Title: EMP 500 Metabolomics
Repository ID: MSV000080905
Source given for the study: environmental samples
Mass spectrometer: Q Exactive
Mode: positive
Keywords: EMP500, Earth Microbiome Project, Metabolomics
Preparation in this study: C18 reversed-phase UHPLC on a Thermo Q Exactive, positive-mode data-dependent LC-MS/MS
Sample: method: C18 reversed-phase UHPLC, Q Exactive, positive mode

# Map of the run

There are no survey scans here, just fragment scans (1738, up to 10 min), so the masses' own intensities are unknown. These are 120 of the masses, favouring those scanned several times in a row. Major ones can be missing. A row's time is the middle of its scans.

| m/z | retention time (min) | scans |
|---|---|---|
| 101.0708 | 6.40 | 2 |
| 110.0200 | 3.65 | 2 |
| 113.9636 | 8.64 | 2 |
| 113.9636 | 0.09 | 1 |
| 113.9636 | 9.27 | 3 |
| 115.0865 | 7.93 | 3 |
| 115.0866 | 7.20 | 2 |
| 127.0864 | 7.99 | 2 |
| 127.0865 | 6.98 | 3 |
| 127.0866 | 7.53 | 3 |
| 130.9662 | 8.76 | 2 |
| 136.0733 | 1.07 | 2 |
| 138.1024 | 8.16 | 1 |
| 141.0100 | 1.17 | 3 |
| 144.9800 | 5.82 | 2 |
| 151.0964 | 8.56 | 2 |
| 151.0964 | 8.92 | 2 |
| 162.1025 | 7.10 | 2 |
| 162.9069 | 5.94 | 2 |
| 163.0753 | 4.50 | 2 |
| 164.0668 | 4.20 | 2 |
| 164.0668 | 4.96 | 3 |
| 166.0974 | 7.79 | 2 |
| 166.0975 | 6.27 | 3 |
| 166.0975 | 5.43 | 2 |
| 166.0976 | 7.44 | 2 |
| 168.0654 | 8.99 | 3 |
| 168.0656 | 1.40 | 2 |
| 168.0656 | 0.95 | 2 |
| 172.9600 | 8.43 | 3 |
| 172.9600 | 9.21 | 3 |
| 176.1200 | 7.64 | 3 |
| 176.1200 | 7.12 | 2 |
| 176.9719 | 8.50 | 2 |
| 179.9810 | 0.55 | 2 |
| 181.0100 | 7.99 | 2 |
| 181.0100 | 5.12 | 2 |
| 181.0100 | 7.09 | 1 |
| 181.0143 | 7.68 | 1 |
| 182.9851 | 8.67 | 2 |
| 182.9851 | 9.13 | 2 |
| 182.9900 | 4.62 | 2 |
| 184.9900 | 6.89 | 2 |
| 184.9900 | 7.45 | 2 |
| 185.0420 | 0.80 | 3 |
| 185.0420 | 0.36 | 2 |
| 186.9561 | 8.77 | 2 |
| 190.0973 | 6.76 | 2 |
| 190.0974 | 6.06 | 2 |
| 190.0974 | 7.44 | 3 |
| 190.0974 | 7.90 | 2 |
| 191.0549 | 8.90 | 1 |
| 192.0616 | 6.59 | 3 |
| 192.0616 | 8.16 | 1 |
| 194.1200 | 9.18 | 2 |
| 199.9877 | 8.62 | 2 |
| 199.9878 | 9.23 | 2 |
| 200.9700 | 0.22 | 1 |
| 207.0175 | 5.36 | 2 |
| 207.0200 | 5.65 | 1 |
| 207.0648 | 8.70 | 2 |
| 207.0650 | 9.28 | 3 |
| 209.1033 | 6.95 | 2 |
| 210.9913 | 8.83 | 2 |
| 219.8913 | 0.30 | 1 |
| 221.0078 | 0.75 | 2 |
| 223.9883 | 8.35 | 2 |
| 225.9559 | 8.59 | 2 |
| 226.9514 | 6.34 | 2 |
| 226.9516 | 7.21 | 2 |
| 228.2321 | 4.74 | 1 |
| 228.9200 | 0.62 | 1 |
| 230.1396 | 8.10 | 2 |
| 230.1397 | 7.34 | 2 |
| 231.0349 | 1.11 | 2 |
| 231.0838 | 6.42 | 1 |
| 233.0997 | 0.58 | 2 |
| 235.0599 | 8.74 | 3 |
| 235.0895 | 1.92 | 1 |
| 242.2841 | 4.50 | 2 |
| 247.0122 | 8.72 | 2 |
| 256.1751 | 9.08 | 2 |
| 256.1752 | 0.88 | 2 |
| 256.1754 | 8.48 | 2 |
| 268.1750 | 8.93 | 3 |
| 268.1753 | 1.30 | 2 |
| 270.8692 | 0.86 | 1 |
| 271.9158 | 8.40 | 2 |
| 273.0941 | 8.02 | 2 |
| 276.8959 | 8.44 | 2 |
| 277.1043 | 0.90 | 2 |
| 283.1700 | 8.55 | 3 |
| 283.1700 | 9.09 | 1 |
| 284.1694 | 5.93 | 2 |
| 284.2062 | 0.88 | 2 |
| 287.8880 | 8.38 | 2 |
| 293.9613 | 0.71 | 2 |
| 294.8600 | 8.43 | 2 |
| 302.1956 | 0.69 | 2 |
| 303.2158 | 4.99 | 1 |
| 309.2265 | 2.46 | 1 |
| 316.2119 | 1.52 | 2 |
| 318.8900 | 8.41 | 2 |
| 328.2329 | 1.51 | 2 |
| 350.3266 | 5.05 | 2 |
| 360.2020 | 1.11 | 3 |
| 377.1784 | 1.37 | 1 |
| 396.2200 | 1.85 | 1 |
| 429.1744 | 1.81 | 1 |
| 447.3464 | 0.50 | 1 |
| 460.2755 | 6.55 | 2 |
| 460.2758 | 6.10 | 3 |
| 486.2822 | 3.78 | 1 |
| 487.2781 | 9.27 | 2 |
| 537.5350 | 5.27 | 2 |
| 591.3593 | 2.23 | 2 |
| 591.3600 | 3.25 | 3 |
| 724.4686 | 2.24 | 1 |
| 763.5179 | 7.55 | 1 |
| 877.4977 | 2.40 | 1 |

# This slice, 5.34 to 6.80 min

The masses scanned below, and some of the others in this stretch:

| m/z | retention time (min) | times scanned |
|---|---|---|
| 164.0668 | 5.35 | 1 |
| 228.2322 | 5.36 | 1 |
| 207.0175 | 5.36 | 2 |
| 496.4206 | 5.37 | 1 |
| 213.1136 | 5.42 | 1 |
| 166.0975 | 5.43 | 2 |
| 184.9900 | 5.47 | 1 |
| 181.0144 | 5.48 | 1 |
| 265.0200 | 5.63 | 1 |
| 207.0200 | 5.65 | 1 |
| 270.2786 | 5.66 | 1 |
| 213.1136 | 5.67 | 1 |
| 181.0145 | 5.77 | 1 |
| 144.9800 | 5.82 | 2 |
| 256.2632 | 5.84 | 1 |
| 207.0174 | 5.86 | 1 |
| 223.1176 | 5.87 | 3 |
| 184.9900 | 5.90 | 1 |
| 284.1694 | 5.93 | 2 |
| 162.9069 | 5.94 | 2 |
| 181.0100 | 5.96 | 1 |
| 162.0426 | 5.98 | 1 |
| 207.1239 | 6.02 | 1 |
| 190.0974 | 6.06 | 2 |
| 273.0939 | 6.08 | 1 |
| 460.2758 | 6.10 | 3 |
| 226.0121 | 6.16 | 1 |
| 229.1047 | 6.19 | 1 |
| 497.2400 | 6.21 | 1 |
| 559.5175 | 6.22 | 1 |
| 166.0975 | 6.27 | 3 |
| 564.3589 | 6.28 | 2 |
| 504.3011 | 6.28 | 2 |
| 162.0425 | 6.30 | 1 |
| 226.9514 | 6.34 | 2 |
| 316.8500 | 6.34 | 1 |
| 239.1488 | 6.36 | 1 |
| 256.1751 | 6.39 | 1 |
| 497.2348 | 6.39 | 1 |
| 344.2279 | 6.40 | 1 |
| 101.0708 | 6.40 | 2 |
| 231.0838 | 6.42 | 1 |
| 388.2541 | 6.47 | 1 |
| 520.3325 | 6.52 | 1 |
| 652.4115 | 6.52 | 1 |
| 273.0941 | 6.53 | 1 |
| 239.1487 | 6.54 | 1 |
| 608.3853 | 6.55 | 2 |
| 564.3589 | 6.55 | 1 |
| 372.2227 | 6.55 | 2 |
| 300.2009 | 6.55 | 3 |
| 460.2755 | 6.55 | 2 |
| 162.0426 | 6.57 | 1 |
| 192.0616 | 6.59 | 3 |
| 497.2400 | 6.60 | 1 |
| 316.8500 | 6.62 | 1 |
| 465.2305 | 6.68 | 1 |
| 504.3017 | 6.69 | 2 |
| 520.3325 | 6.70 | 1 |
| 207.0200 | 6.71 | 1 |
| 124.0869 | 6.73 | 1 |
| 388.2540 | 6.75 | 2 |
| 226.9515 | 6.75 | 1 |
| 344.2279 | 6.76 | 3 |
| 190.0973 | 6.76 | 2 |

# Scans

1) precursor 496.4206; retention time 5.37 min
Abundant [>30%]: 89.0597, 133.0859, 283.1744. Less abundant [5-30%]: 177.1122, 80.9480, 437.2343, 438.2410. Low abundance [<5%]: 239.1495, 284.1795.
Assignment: Likely formula C26H54O7 ([M+NH4]+, ion C26H58NO7+). Class: Organooxygen compounds.
Peaks: 239.1495 C10H23O6+; 283.1744 C12H27O7+

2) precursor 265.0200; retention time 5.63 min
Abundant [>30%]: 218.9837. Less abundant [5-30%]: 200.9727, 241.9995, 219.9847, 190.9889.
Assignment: Reads as inorganic or metal-containing ion.

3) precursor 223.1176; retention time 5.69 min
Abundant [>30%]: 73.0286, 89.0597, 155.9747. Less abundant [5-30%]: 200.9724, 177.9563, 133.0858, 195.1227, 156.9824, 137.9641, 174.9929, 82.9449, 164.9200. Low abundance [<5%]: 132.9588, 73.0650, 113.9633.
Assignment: Likely formula C9H18O6 ([M+H]+, ion C9H19O6+). Class: Carboxylic acids and derivatives.
Peaks: 73.0286 C3H5O2+ loss of C6H14O4; 73.0650 C4H9O+ loss of C5H10O5; 89.0597 C4H9O2+ loss of C5H10O4; 195.1227 C8H19O5+ loss of CO
Structure candidates for C9H18O6 [M+H]+, most likely first: 2-[2-[2-(2-hydroxyethoxy)ethoxy]ethoxy]ethyl formate, O=COCCOCCOCCOCCO (0.62); none of these (0.38)

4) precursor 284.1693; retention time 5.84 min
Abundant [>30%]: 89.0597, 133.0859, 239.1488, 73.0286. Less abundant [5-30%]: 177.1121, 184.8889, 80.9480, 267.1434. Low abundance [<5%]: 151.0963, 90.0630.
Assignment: Likely formula C11H22O7 ([M+NH4]+, ion C11H26NO7+). Class: Carboxylic acids and derivatives.
Peaks: 73.0286 C3H5O2+; 89.0597 C4H9O2+ loss of C7H17NO5; 151.0963 C6H15O4+ loss of C5H11NO3; 177.1121 C8H17O4+ loss of C3H9NO3; 239.1488 C10H23O6+ loss of CH3NO; 267.1434 C11H23O7+ loss of NH3
Structure candidates for C11H22O7 [M+NH4]+, most likely first: O=COCCOCCOCCOCCOCCO (in silico) (0.21); none of these (0.79)

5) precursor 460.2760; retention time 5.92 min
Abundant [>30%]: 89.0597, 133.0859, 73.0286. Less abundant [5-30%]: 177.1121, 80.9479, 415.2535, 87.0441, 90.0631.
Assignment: Likely formula C19H38O11 ([M+NH4]+, ion C19H42NO11+). Class: Carboxylic acids and derivatives.
Peaks: 73.0286 C3H5O2+; 87.0441 C4H7O2+; 89.0597 C4H9O2+; 177.1121 C8H17O4+; 415.2535 C18H39O10+ loss of CH3NO
Structure candidates for C19H38O11 [M+NH4]+, most likely first: O=COCCOCCOCCOCCOCCOCCOCCOCCOCCO (in silico) (0.21); none of these (0.79)

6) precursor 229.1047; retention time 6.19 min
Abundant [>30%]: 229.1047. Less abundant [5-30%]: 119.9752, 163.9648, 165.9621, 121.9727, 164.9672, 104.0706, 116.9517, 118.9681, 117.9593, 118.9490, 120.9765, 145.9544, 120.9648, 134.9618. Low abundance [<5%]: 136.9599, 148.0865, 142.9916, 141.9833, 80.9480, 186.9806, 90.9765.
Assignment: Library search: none. No formula scored well. Low-mass fragments fit 148.0865 C8H10N3+, 104.0706 C4H10NO2+.

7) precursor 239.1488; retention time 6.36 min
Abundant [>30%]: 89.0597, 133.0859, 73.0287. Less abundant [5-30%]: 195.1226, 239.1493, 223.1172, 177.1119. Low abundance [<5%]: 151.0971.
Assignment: Composition C10H23O6+; not identified further. Class: Organooxygen compounds.
Peaks: 73.0287 C3H5O2+; 89.0597 C4H9O2+ loss of C6H14O4; 151.0971 C6H15O4+ loss of C4H8O2; 177.1119 C8H17O4+ loss of C2H6O2; 195.1226 C8H19O5+ loss of C2H4O; 223.1172 C9H19O6+ loss of CH4; 239.1493 C10H23O6+ precursor

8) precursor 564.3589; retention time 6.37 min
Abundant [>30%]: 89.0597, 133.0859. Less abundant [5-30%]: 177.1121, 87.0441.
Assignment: C24H50O13, seen as [M+NH4]+. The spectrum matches dodecaethylene glycol, OCCOCCOCCOCCOCCOCCOCCOCCOCCOCCOCCOCCO (MSI level 2). Class: Organic oxygen compounds > Organooxygen compounds.
Peaks: 87.0441 C4H7O2+; 89.0597 C4H9O2+ from *CCOCCO; 177.1121 C8H17O4+ from *CCOCCOCCOCCO

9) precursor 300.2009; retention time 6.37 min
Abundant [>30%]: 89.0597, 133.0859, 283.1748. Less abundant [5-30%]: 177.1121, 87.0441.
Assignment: Hexaethylene glycol, OCCOCCOCCOCCOCCOCCO; C12H26O7, [M+NH4]+. No standard was run. Class: Organooxygen compounds.
Peaks: 87.0441 C4H7O2+; 89.0597 C4H9O2+ from *CCOCCO; 283.1748 C12H27O7+ loss of NH3
Structure candidates for C12H26O7 [M+NH4]+, most likely first: Hexaethylene glycol, OCCOCCOCCOCCOCCOCCO (0.94); none of these (0.06)

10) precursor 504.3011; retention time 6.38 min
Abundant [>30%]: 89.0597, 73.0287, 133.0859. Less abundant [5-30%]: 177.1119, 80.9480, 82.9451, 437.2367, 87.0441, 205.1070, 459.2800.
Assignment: Likely formula C21H42O12 ([M+NH4]+, ion C21H46NO12+). Class: Carboxylic acids and derivatives.
Peaks: 73.0287 C3H5O2+; 87.0441 C4H7O2+; 89.0597 C4H9O2+; 177.1119 C8H17O4+; 205.1070 C9H17O5+; 437.2367 C20H37O10+; 459.2800 C20H43O11+ loss of CH3NO

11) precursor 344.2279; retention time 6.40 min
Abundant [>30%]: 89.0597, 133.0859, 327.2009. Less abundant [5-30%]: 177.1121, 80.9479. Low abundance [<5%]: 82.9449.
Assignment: heptaethylene glycol, OCCOCCOCCOCCOCCOCCOCCO; C14H30O8, [M+NH4]+. No standard was run. Class: Organooxygen compounds.
Peaks: 89.0597 C4H9O2+ from *CCOCCO; 177.1121 C8H17O4+ from *CCOCCOCCOCCO; 327.2009 C14H31O8+ loss of NH3
Structure candidates for C14H30O8 [M+NH4]+, most likely first: heptaethylene glycol, OCCOCCOCCOCCOCCOCCOCCO (0.96); none of these (0.04)

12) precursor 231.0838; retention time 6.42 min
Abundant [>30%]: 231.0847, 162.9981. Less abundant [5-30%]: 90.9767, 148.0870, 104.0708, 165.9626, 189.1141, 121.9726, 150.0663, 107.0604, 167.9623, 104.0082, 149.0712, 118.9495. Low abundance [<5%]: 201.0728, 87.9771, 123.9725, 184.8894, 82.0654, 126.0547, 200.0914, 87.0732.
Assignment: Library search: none. No formula scored well. Neutral losses: CH2O to 201.0728. Low-mass fragments fit 148.0870 C8H10N3+, 126.0547 C6H8NO2+, 107.0604 C6H7N2+, 82.0654 C5H8N+.

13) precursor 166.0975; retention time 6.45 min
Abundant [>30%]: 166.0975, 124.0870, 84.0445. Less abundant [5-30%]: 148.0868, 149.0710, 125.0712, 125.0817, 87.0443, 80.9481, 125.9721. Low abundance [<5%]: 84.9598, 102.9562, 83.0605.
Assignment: Composition C8H12N3O+; not identified further.
Peaks: 83.0605 C4H7N2+ loss of C4H5NO; 84.0445 C4H6NO+ loss of C4H6N2; 124.0870 C6H10N3+ loss of C2H2O; 125.0712 C6H9N2O+ loss of C2H3N; 148.0868 C8H10N3+ loss of H2O; 149.0710 C8H9N2O+ loss of NH3; 166.0975 C8H12N3O+ precursor

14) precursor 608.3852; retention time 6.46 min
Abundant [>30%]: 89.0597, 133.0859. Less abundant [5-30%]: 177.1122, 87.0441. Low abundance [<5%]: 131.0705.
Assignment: C26H54O14, [M+NH4]+: HO-PEG13-OH or an isomer (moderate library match). OCCOCCOCCOCCOCCOCCOCCOCCOCCOCCOCCOCCOCCO.
Peaks: 87.0441 C4H7O2+; 89.0597 C4H9O2+; 177.1122 C8H17O4+

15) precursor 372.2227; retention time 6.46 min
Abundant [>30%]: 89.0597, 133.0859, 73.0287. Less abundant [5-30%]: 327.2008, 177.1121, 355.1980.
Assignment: Likely formula C15H30O9 ([M+NH4]+, ion C15H34NO9+). Class: Carboxylic acids and derivatives.
Peaks: 73.0287 C3H5O2+; 89.0597 C4H9O2+; 177.1121 C8H17O4+ loss of C7H17NO5; 327.2008 C14H31O8+ loss of CH3NO
Structure candidates for C15H30O9 [M+NH4]+, most likely first: O=COCCOCCOCCOCCOCCOCCOCCO (in silico) (0.22); O=C(O)CCOCCOCCOCCOCCOCCOCCO (0.05); none of these (0.73)

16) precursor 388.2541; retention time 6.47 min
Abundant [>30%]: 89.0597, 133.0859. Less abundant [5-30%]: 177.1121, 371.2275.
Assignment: Octaethylene glycol, OCCOCCOCCOCCOCCOCCOCCOCCO; C16H34O9, [M+NH4]+. No standard was run. Class: Organooxygen compounds.
Peaks: 89.0597 C4H9O2+ from *CCOCCO; 177.1121 C8H17O4+ from *CCOCCOCCOCCO; 371.2275 C16H35O9+ loss of NH3
Structure candidates for C16H34O9 [M+NH4]+, most likely first: Octaethylene glycol, OCCOCCOCCOCCOCCOCCOCCOCCO (0.90); none of these (0.10)

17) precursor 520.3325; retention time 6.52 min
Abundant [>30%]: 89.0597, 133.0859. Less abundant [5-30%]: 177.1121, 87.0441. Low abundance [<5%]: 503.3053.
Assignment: Putatively undecaethylene glycol (C22H46O12, [M+NH4]+): OCCOCCOCCOCCOCCOCCOCCOCCOCCOCCOCCO. Class: Organooxygen compounds.
Peaks: 87.0441 C4H7O2+; 89.0597 C4H9O2+ from *CCOCCO; 177.1121 C8H17O4+ from *CCOCCOCCOCCO; 503.3053 C22H47O12+ loss of NH3

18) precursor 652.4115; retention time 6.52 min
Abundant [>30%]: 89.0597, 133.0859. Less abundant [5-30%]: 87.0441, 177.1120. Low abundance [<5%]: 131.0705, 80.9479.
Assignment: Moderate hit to HO-PEG14-OH, OCCOCCOCCOCCOCCOCCOCCOCCOCCOCCOCCOCCOCCOCCO; C28H58O15 as [M+NH4]+. The formula is firmer than the structure.
Peaks: 87.0441 C4H7O2+; 89.0597 C4H9O2+; 131.0705 C6H11O3+; 177.1120 C8H17O4+

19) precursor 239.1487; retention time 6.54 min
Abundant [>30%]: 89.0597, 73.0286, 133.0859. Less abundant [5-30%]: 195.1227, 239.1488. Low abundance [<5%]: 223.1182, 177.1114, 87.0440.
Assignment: Composition C10H23O6+; not identified further. Class: Organooxygen compounds.
Peaks: 73.0286 C3H5O2+; 87.0440 C4H7O2+; 89.0597 C4H9O2+ loss of C6H14O4; 177.1114 C8H17O4+ loss of C2H6O2; 195.1227 C8H19O5+ loss of C2H4O; 223.1182 C9H19O6+ loss of CH4; 239.1488 C10H23O6+ precursor

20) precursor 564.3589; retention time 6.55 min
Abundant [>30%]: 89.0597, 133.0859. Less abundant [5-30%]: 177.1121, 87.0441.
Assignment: dodecaethylene glycol, C24H50O13, [M+NH4]+, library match (level 2). SMILES OCCOCCOCCOCCOCCOCCOCCOCCOCCOCCOCCOCCO. Class: Organic oxygen compounds / Organooxygen compounds.
Peaks: 87.0441 C4H7O2+; 89.0597 C4H9O2+ from *CCOCCO; 177.1121 C8H17O4+ from *CCOCCOCCOCCO

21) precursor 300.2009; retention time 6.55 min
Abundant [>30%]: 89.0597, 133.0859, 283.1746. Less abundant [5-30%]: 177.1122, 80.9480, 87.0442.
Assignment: Hexaethylene glycol, OCCOCCOCCOCCOCCOCCO; C12H26O7, [M+NH4]+. No standard was run. Class: Organooxygen compounds.
Peaks: 87.0442 C4H7O2+; 89.0597 C4H9O2+ from *CCOCCO; 283.1746 C12H27O7+ loss of NH3
Structure candidates for C12H26O7 [M+NH4]+, most likely first: Hexaethylene glycol, OCCOCCOCCOCCOCCOCCO (0.94); none of these (0.06)

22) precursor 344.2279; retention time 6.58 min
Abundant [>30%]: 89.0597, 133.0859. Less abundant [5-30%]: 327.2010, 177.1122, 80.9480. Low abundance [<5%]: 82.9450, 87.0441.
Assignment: heptaethylene glycol, OCCOCCOCCOCCOCCOCCOCCO; C14H30O8, [M+NH4]+. No standard was run. Class: Organooxygen compounds.
Peaks: 87.0441 C4H7O2+; 89.0597 C4H9O2+ from *CCOCCO; 177.1122 C8H17O4+ from *CCOCCOCCOCCO; 327.2010 C14H31O8+ loss of NH3
Structure candidates for C14H30O8 [M+NH4]+, most likely first: heptaethylene glycol, OCCOCCOCCOCCOCCOCCOCCO (0.96); none of these (0.04)

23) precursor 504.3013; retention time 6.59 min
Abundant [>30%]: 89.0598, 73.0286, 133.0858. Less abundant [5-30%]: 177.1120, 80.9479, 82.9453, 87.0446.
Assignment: Likely formula C21H42O12 ([M+NH4]+, ion C21H46NO12+). Class: Carboxylic acids and derivatives.
Peaks: 73.0286 C3H5O2+; 87.0446 C4H7O2+; 89.0598 C4H9O2+; 177.1120 C8H17O4+

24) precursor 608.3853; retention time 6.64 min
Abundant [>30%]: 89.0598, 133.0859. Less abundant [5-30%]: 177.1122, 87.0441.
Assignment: Tentative: HO-PEG13-OH (C26H54O14, [M+NH4]+), OCCOCCOCCOCCOCCOCCOCCOCCOCCOCCOCCOCCOCCO, or a close isomer.
Peaks: 87.0441 C4H7O2+; 89.0598 C4H9O2+; 177.1122 C8H17O4+

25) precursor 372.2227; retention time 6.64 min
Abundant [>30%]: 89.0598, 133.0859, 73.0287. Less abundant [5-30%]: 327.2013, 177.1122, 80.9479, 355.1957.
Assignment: Likely formula C15H30O9 ([M+NH4]+, ion C15H34NO9+). Class: Carboxylic acids and derivatives.
Peaks: 73.0287 C3H5O2+; 89.0598 C4H9O2+; 177.1122 C8H17O4+ loss of C7H17NO5; 327.2013 C14H31O8+ loss of CH3NO; 355.1957 C15H31O9+ loss of NH3
Structure candidates for C15H30O9 [M+NH4]+, most likely first: O=COCCOCCOCCOCCOCCOCCOCCO (in silico) (0.22); O=C(O)CCOCCOCCOCCOCCOCCOCCO (0.05); none of these (0.73)

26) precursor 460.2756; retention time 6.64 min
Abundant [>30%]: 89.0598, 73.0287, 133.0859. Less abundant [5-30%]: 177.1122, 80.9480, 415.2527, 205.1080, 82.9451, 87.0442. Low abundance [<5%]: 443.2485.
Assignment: Likely formula C19H38O11 ([M+NH4]+, ion C19H42NO11+). Class: Carboxylic acids and derivatives.
Peaks: 73.0287 C3H5O2+; 87.0442 C4H7O2+; 89.0598 C4H9O2+; 177.1122 C8H17O4+; 205.1080 C9H17O5+; 415.2527 C18H39O10+ loss of CH3NO; 443.2485 C19H39O11+ loss of NH3
Structure candidates for C19H38O11 [M+NH4]+, most likely first: O=COCCOCCOCCOCCOCCOCCOCCOCCOCCO (in silico) (0.21); none of these (0.79)

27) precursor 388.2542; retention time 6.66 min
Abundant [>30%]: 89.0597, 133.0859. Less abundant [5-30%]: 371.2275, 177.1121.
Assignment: Octaethylene glycol, OCCOCCOCCOCCOCCOCCOCCOCCO; C16H34O9, [M+NH4]+. No standard was run. Class: Organooxygen compounds.
Peaks: 89.0597 C4H9O2+ from *CCOCCO; 177.1121 C8H17O4+ from *CCOCCOCCOCCO; 371.2275 C16H35O9+ loss of NH3
Structure candidates for C16H34O9 [M+NH4]+, most likely first: Octaethylene glycol, OCCOCCOCCOCCOCCOCCOCCOCCO (0.90); none of these (0.10)

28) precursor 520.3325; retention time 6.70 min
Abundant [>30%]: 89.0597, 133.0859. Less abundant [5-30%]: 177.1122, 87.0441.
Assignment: Putatively undecaethylene glycol (C22H46O12, [M+NH4]+): OCCOCCOCCOCCOCCOCCOCCOCCOCCOCCOCCO. (Organic oxygen compounds / Organooxygen compounds).
Peaks: 87.0441 C4H7O2+; 89.0597 C4H9O2+ from *CCOCCO; 177.1122 C8H17O4+ from *CCOCCOCCOCCO

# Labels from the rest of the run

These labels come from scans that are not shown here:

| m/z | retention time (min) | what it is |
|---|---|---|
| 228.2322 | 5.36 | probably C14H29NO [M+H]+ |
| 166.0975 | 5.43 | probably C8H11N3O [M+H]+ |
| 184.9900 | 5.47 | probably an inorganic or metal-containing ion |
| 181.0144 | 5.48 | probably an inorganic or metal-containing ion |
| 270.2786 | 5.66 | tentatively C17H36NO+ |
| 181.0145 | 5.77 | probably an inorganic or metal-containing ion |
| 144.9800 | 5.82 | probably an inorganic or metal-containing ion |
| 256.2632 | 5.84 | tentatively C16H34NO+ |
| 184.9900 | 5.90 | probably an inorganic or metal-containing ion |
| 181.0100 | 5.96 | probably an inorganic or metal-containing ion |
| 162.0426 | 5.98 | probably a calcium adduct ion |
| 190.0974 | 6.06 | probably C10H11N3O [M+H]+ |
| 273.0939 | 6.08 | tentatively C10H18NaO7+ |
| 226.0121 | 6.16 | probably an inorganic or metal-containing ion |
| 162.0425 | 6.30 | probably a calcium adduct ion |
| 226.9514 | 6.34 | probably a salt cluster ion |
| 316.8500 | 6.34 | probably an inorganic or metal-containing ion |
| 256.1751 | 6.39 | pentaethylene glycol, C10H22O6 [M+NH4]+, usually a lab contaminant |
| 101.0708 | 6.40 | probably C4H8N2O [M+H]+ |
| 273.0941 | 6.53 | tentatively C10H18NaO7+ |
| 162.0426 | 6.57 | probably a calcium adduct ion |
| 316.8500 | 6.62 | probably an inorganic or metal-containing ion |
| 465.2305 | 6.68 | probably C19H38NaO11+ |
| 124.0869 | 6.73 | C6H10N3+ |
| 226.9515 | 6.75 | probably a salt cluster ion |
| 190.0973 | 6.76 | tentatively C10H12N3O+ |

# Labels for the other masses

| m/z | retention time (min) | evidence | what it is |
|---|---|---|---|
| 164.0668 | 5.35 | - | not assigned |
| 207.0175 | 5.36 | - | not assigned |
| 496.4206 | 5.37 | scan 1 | probably C26H54O7 [M+NH4]+ |
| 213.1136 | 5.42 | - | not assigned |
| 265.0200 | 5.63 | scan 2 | probably an inorganic or metal-containing ion |
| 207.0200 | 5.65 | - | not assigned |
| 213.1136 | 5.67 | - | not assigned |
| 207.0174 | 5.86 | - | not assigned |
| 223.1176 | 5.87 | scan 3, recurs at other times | probably C9H18O6 [M+H]+ (perhaps background, or a peak's tail) |
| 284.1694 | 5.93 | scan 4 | probably C11H22O7 [M+NH4]+ |
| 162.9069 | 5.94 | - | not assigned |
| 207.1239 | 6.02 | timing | probably [M+NH4]+ of the molecule that gives 190.0974 (C10H11N3O) |
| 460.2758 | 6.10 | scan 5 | probably C19H38O11 [M+NH4]+ |
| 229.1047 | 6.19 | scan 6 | not assigned |
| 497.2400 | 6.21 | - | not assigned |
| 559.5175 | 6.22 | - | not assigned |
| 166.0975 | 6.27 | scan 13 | C8H12N3O+ |
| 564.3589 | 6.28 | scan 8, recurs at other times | putatively dodecaethylene glycol, C24H50O13 [M+NH4]+, usually a lab contaminant (perhaps background, or a peak's tail) |
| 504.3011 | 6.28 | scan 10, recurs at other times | probably C21H42O12 [M+NH4]+ (perhaps background, or a peak's tail) |
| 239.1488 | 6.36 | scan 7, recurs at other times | C10H23O6+ (perhaps background, or a peak's tail) |
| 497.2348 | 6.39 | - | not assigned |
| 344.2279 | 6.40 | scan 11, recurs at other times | heptaethylene glycol, C14H30O8 [M+NH4]+, usually a lab contaminant (perhaps background, or a peak's tail) |
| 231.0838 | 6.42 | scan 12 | not assigned |
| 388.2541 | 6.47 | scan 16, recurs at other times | Octaethylene glycol, C16H34O9 [M+NH4]+, usually a lab contaminant (perhaps background, or a peak's tail) |
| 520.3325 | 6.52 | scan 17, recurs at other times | putatively undecaethylene glycol, C22H46O12 [M+NH4]+, usually a lab contaminant (perhaps background, or a peak's tail) |
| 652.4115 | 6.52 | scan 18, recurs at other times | tentatively HO-PEG14-OH or an isomer, C28H58O15 [M+NH4]+, usually a lab contaminant (perhaps background, or a peak's tail) |
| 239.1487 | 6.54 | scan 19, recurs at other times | C10H23O6+ (perhaps background, or a peak's tail) |
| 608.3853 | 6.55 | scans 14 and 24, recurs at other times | tentatively HO-PEG13-OH or an isomer, C26H54O14 [M+NH4]+, usually a lab contaminant (perhaps background, or a peak's tail) |
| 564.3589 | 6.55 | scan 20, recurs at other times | putatively dodecaethylene glycol, C24H50O13 [M+NH4]+, usually a lab contaminant (perhaps background, or a peak's tail) |
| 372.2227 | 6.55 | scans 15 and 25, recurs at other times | probably C15H30O9 [M+NH4]+ (perhaps background, or a peak's tail) |
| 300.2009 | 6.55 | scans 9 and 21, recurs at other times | Hexaethylene glycol, C12H26O7 [M+NH4]+, usually a lab contaminant (perhaps background, or a peak's tail) |
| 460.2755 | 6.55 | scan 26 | probably C19H38O11 [M+NH4]+ |
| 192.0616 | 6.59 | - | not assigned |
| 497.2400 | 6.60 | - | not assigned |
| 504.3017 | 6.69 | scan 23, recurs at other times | probably C21H42O12 [M+NH4]+ (perhaps background, or a peak's tail) |
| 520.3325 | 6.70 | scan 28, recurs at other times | putatively undecaethylene glycol, C22H46O12 [M+NH4]+, usually a lab contaminant (perhaps background, or a peak's tail) |
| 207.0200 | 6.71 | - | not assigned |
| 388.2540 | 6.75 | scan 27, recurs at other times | Octaethylene glycol, C16H34O9 [M+NH4]+, usually a lab contaminant (perhaps background, or a peak's tail) |
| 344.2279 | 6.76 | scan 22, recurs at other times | heptaethylene glycol, C14H30O8 [M+NH4]+, usually a lab contaminant (perhaps background, or a peak's tail) |

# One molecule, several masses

- At 6.06 min, 2 masses probably come from one molecule, C10H11N3O: 190.0974 [M+H]+ and 207.1239 [M+NH4]+.